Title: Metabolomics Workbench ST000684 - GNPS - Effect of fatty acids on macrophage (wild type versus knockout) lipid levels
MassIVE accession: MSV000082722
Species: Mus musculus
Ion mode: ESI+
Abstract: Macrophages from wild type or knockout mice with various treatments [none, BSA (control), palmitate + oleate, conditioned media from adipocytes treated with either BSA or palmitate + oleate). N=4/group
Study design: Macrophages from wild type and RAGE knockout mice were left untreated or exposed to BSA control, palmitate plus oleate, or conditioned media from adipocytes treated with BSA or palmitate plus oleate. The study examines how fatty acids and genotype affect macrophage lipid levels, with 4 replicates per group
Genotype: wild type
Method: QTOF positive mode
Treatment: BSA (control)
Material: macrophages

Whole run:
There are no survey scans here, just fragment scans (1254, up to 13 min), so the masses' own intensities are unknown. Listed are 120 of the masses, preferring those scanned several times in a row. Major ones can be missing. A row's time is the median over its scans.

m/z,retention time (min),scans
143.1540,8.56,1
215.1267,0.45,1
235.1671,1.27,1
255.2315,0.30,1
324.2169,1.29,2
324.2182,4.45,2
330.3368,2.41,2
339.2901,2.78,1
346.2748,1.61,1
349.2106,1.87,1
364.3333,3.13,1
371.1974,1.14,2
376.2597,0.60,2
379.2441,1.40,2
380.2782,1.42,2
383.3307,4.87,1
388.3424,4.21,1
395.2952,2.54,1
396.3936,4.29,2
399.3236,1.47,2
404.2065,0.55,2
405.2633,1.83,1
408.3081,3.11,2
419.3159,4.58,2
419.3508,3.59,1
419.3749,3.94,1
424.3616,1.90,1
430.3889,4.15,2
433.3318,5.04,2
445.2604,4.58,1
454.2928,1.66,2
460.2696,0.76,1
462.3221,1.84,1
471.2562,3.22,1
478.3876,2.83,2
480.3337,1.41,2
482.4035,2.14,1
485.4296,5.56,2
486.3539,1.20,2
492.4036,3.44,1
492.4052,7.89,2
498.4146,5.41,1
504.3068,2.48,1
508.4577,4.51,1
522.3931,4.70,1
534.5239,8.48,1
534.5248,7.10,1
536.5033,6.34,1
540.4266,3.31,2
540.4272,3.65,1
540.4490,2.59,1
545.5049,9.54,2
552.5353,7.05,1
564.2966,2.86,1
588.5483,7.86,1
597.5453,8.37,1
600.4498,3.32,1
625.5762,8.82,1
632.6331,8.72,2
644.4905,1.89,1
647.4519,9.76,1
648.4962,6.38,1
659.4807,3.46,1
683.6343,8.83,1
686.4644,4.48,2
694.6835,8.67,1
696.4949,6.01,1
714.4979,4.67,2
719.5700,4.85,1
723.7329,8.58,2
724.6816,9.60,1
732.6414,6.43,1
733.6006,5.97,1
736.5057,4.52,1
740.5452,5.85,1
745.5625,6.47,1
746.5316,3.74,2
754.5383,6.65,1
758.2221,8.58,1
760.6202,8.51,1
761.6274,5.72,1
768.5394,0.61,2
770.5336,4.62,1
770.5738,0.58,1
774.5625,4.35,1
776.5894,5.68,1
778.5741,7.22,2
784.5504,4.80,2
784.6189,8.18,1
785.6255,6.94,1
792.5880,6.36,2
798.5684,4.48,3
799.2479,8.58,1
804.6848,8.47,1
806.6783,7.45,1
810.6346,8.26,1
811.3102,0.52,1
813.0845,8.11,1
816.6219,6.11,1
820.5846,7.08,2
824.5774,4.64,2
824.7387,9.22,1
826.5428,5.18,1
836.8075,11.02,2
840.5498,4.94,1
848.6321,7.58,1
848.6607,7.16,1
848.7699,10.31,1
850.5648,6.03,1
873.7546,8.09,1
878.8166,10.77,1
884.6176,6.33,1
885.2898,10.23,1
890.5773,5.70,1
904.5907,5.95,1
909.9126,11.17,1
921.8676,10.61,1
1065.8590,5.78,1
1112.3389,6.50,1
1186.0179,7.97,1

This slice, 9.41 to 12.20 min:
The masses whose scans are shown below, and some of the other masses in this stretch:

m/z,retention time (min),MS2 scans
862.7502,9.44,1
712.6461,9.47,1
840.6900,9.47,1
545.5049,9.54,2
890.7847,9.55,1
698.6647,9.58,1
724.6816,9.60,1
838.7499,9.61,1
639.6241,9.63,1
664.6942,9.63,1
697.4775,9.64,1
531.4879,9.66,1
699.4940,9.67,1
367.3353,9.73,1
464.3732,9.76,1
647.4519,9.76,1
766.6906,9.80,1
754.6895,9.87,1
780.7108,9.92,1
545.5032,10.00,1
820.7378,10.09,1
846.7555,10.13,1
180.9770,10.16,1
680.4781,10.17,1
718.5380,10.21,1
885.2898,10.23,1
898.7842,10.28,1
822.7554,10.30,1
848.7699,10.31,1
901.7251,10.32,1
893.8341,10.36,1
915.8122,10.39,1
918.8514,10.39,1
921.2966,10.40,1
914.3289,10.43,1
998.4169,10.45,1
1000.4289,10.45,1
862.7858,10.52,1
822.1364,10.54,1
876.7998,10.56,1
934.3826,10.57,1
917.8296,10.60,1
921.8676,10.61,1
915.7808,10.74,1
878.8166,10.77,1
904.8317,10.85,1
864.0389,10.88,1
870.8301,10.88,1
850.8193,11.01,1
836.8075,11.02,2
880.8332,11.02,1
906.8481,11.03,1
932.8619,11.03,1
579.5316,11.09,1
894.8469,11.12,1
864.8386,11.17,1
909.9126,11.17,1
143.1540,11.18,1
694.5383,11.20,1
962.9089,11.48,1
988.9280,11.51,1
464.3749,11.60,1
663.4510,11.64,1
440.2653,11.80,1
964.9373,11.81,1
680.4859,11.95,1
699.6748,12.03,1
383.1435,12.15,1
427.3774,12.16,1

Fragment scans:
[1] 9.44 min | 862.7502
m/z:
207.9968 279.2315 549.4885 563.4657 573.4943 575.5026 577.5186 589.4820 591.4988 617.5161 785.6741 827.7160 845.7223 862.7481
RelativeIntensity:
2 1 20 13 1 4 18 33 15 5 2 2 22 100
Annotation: Mass differences fit NH3 to 845.7223. Peaks explained: 845.7223 C53H97O7+, 589.4820 C37H65O5+, 549.4885 C35H65O4+. C53H100NO7+; most likely C53H96O7 as [M+NH4]+. No structure assigned. (p = 0.97) Likely class: Glycerolipids.

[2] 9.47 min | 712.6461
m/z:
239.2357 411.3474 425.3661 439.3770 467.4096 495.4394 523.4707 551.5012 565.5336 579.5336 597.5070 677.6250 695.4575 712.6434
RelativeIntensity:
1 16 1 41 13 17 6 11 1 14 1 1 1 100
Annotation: Fragments: 495.4394 C31H59O4+, 439.3770 C27H51O4+. triacylglycerol; TG 40:0; C43H82O6; [M+NH4]+.

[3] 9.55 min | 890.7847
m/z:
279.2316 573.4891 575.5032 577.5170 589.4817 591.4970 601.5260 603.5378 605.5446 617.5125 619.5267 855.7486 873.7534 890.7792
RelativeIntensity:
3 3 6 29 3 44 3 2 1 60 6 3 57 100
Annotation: Mass differences fit NH3 to 873.7534. Assigned ions: 873.7534 C55H101O7+, 617.5125 C39H69O5+, 591.4970 C37H67O5+. Tentative composition C55H104NO7+.

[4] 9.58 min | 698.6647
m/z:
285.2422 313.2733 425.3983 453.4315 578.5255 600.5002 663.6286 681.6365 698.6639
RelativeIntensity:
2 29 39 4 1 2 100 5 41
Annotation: Fragment formulas: 663.6286 C43H83O4+, 425.3983 C27H53O3+, 313.2733 C19H37O3+. The fragments point to diacylglycerol: DG 16:0_24:0, C43H84O5, [M+NH4]+.

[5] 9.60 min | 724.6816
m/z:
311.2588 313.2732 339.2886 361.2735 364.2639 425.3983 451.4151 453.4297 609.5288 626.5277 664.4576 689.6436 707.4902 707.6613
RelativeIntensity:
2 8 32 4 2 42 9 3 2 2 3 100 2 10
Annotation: Peaks explained: 689.6436 C45H85O4+, 451.4151 C29H55O3+, 425.3983 C27H53O3+, 339.2886 C21H39O3+. DG 18:1_24:0, C45H86O5, [M+NH4]+; diacylglycerol by its class-specific fragments.

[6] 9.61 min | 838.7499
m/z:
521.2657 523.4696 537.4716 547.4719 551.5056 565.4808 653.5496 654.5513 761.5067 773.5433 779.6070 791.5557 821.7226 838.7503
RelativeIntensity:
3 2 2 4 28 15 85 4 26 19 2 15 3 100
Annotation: Assigned product ions: 565.4808 C35H65O5+, 551.5056 C35H67O4+. Tentative composition C51H100NO7+.

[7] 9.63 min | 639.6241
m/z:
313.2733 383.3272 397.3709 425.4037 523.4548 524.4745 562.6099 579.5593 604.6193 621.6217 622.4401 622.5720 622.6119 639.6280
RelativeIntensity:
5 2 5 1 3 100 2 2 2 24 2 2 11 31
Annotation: Tentative composition C41H83O4+. A better scan would help confirm this. Much of the strong signal is not assigned to this ion.

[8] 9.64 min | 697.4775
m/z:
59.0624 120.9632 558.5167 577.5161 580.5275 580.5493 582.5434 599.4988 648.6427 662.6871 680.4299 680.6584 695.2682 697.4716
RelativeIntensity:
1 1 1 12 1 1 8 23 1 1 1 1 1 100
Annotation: Mass differences fit H3PO4 to 599.4988. Tentatively the lipid PA 34:1 (C37H71O8P, [M+Na]+). This ion alone may not settle the call. (p = 0.64)

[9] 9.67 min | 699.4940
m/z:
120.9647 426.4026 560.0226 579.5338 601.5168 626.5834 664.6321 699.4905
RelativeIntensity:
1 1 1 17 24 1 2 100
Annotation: Assigned product ions: 601.5168 C37H70NaO4+, 579.5338 C35H72NaO4+. C37H73NaO8P+; most likely C37H73O8P as [M+Na]+. No structure assigned. (p = 0.99)

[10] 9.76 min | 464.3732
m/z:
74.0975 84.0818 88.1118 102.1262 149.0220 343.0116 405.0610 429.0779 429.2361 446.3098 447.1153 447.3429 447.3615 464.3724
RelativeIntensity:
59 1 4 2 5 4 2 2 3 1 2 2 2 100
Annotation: Fragments: 149.0220 C8H5O3+, 74.0975 C4H12N+. Tentative composition C28H50NO4+. (p = 0.76)

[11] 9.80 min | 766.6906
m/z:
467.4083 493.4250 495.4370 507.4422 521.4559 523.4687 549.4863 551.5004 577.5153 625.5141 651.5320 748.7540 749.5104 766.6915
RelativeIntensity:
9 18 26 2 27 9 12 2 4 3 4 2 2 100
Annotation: Assigned product ions: 549.4863 C35H65O4+, 521.4559 C33H61O4+, 495.4370 C31H59O4+, 493.4250 C31H57O4+. Level 3: TG 44:1 | C47H88O6 | [M+NH4]+.

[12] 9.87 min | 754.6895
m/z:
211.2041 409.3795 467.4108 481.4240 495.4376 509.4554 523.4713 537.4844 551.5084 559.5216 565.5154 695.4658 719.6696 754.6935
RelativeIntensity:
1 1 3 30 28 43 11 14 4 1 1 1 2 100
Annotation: Assigned ions: 537.4844 C34H65O4+, 509.4554 C32H61O4+, 495.4376 C31H59O4+, 481.4240 C30H57O4+. Lipid: TG 43:0 (C46H88O6, [M+NH4]+).

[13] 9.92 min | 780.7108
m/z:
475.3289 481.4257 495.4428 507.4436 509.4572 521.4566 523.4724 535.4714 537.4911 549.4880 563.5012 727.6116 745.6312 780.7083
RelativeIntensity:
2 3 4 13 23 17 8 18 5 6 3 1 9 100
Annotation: triacylglycerol; TG 45:1; C48H90O6; [M+NH4]+.

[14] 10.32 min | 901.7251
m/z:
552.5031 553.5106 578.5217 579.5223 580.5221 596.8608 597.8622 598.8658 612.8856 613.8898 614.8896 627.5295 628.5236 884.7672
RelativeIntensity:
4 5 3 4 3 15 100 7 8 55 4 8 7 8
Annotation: Ion formula C57H98NaO6+; adduct and structure open. This ion alone may not settle the call. Much of the strong signal is not assigned to this ion.

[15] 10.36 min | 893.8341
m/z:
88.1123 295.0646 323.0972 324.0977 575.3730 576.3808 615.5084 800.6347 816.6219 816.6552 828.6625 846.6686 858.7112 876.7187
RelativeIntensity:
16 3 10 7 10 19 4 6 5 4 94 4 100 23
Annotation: Tentative composition C56H110NO6+. What was isolated is the M+1 isotope of that ion.

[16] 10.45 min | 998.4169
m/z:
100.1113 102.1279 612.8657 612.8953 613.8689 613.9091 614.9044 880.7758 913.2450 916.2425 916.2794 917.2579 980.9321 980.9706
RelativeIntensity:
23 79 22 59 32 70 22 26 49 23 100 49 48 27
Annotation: Fragments with one fitting formula: 102.1279 C6H16N+, 100.1113 C6H14N+.

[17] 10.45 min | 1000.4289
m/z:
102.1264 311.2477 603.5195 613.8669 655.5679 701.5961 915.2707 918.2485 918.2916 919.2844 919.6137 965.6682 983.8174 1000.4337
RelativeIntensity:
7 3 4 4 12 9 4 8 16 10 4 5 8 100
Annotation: Fragments with one fitting formula: 102.1264 C6H16N+.

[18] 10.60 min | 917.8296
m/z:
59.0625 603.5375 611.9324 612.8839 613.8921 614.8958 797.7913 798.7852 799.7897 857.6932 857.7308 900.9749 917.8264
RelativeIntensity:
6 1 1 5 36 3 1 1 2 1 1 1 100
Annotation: Tentative composition C57H109N2O6+. This ion alone may not settle the call.

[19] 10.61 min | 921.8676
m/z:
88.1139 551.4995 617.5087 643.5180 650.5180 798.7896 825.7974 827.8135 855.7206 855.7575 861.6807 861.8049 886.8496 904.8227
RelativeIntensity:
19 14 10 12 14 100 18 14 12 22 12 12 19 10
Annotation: Tentative composition C58H114NO6+. What was isolated is the M+1 isotope of that ion. (p = 0.73)

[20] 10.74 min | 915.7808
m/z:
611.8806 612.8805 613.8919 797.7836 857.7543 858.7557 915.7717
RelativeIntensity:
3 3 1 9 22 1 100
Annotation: Ion formula C59H104NaO5+; adduct and structure open. This ion alone may not settle the call.

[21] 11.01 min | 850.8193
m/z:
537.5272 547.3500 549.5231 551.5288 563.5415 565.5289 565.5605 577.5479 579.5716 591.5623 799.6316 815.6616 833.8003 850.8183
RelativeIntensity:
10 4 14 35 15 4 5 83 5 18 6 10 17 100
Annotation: Fragments: 833.8003 C54H105O5+, 563.5415 C37H71O3+, 549.5231 C36H69O3+, 537.5272 C35H69O3+. Ion formula C54H108NO5+; adduct and structure open. (p = 0.93)

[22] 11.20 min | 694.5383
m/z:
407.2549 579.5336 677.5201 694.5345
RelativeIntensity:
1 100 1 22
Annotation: Tentative composition C37H77NO8P+. A better scan would help confirm this.

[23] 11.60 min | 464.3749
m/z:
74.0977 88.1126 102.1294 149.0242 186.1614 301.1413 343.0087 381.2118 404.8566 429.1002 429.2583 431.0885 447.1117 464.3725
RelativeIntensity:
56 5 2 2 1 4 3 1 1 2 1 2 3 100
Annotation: Tentative composition C28H50NO4+. A better scan would help confirm this.

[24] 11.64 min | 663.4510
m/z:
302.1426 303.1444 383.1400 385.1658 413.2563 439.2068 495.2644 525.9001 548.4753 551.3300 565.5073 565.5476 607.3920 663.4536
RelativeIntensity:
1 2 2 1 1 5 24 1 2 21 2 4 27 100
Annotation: Peaks explained: 607.3920 C38H56O4P+, 551.3300 C34H48O4P+, 495.2644 C30H40O4P+, 383.1400 C22H24O4P+. [M+H]+ of C42H63O4P; probably Tris(2,4-di-tert-butylphenyl)phosphate, CC(C)(C)c1ccc(OP(=O)(Oc2ccc(C(C)(C)C)cc2C(C)(C)C)Oc2ccc(C(C)(C)C)cc2C(C)(C)C)c(C(C)(C)C)c1 or a near isomer. (p = 0.73). Likely class: Organic phosphoric acids and derivatives.
Possible structures for C42H63O4P [M+H]+ (probability): Tris(2,4-di-tert-butylphenyl)phosphate, CC(C)(C)c1ccc(OP(=O)(Oc2ccc(C(C)(C)C)cc2C(C)(C)C)Oc2ccc(C(C)(C)C)cc2C(C)(C)C)c(C(C)(C)C)c1, p=39%; tris(3,5-ditert-butylphenyl) phosphate, CC(C)(C)c1cc(OP(=O)(Oc2cc(C(C)(C)C)cc(C(C)(C)C)c2)Oc2cc(C(C)(C)C)cc(C(C)(C)C)c2)cc(C(C)(C)C)c1, p=4%; something else, p=57%

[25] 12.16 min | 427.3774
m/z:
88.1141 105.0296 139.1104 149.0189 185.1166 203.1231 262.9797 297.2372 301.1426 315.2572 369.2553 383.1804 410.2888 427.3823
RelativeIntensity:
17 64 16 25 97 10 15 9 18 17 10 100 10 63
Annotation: Unknown.

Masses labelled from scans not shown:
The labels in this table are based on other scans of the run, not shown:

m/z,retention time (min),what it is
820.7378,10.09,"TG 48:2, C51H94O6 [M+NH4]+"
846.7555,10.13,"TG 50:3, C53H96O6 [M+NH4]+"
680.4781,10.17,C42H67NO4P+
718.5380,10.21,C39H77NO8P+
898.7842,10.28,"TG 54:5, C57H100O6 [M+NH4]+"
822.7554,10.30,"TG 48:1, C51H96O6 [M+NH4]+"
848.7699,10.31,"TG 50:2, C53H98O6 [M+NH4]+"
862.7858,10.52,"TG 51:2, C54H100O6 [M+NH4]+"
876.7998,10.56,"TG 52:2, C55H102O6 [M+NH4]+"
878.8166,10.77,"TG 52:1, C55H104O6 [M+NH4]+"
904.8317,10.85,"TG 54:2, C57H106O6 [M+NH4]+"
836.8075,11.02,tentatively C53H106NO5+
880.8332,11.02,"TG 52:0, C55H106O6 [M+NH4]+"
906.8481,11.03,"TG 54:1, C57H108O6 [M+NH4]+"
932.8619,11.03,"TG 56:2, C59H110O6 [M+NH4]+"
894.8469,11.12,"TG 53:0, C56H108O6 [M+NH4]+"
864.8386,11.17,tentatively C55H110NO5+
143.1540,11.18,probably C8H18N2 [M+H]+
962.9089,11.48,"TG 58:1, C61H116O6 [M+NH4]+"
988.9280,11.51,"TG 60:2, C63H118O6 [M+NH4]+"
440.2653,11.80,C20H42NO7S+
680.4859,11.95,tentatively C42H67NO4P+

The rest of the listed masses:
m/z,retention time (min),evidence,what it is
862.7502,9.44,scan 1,probably C53H96O7 [M+NH4]+
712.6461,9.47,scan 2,"TG 40:0, C43H82O6 [M+NH4]+"
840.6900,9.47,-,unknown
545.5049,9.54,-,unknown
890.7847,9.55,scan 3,tentatively C55H104NO7+
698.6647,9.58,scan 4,"DG 16:0_24:0, C43H84O5 [M+NH4]+"
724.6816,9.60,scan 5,"DG 18:1_24:0, C45H86O5 [M+NH4]+"
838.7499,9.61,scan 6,tentatively C51H100NO7+
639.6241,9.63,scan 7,tentatively C41H83O4+ (the spectrum may be mixed)
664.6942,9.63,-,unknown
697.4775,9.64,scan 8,"tentatively PA 34:1, C37H71O8P [M+Na]+"
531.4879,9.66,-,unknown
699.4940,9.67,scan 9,probably C37H73O8P [M+Na]+
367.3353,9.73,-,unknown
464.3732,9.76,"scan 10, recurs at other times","tentatively C28H50NO4+ (perhaps background, or a peak's tail)"
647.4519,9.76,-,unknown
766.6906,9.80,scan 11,"TG 44:1, C47H88O6 [M+NH4]+"
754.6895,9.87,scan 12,"TG 43:0, C46H88O6 [M+NH4]+"
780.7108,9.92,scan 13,"TG 45:1, C48H90O6 [M+NH4]+"
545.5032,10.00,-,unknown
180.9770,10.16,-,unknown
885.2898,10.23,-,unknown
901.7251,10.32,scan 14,probably C57H98NaO6+ (the spectrum may be mixed)
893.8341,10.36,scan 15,perhaps an isotope peak of C56H110NO6+
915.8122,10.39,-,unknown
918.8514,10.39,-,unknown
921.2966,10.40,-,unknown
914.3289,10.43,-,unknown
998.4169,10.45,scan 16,unknown
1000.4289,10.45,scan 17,unknown
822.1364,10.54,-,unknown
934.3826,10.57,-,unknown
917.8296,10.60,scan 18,tentatively C57H109N2O6+
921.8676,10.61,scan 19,perhaps an isotope peak of C58H114NO6+
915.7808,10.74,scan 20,probably C59H104NaO5+
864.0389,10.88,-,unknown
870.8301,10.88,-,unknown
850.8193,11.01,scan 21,C54H108NO5+
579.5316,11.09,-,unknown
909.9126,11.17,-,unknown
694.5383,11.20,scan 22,tentatively C37H77NO8P+
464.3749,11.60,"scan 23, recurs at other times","tentatively C28H50NO4+ (perhaps background, or a peak's tail)"
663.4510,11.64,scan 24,"likely Tris(2,4-di-tert-butylphenyl)phosphate or an isomer, C42H63O4P [M+H]+, usually a lab contaminant"
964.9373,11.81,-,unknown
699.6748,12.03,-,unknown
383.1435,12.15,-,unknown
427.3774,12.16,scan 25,unknown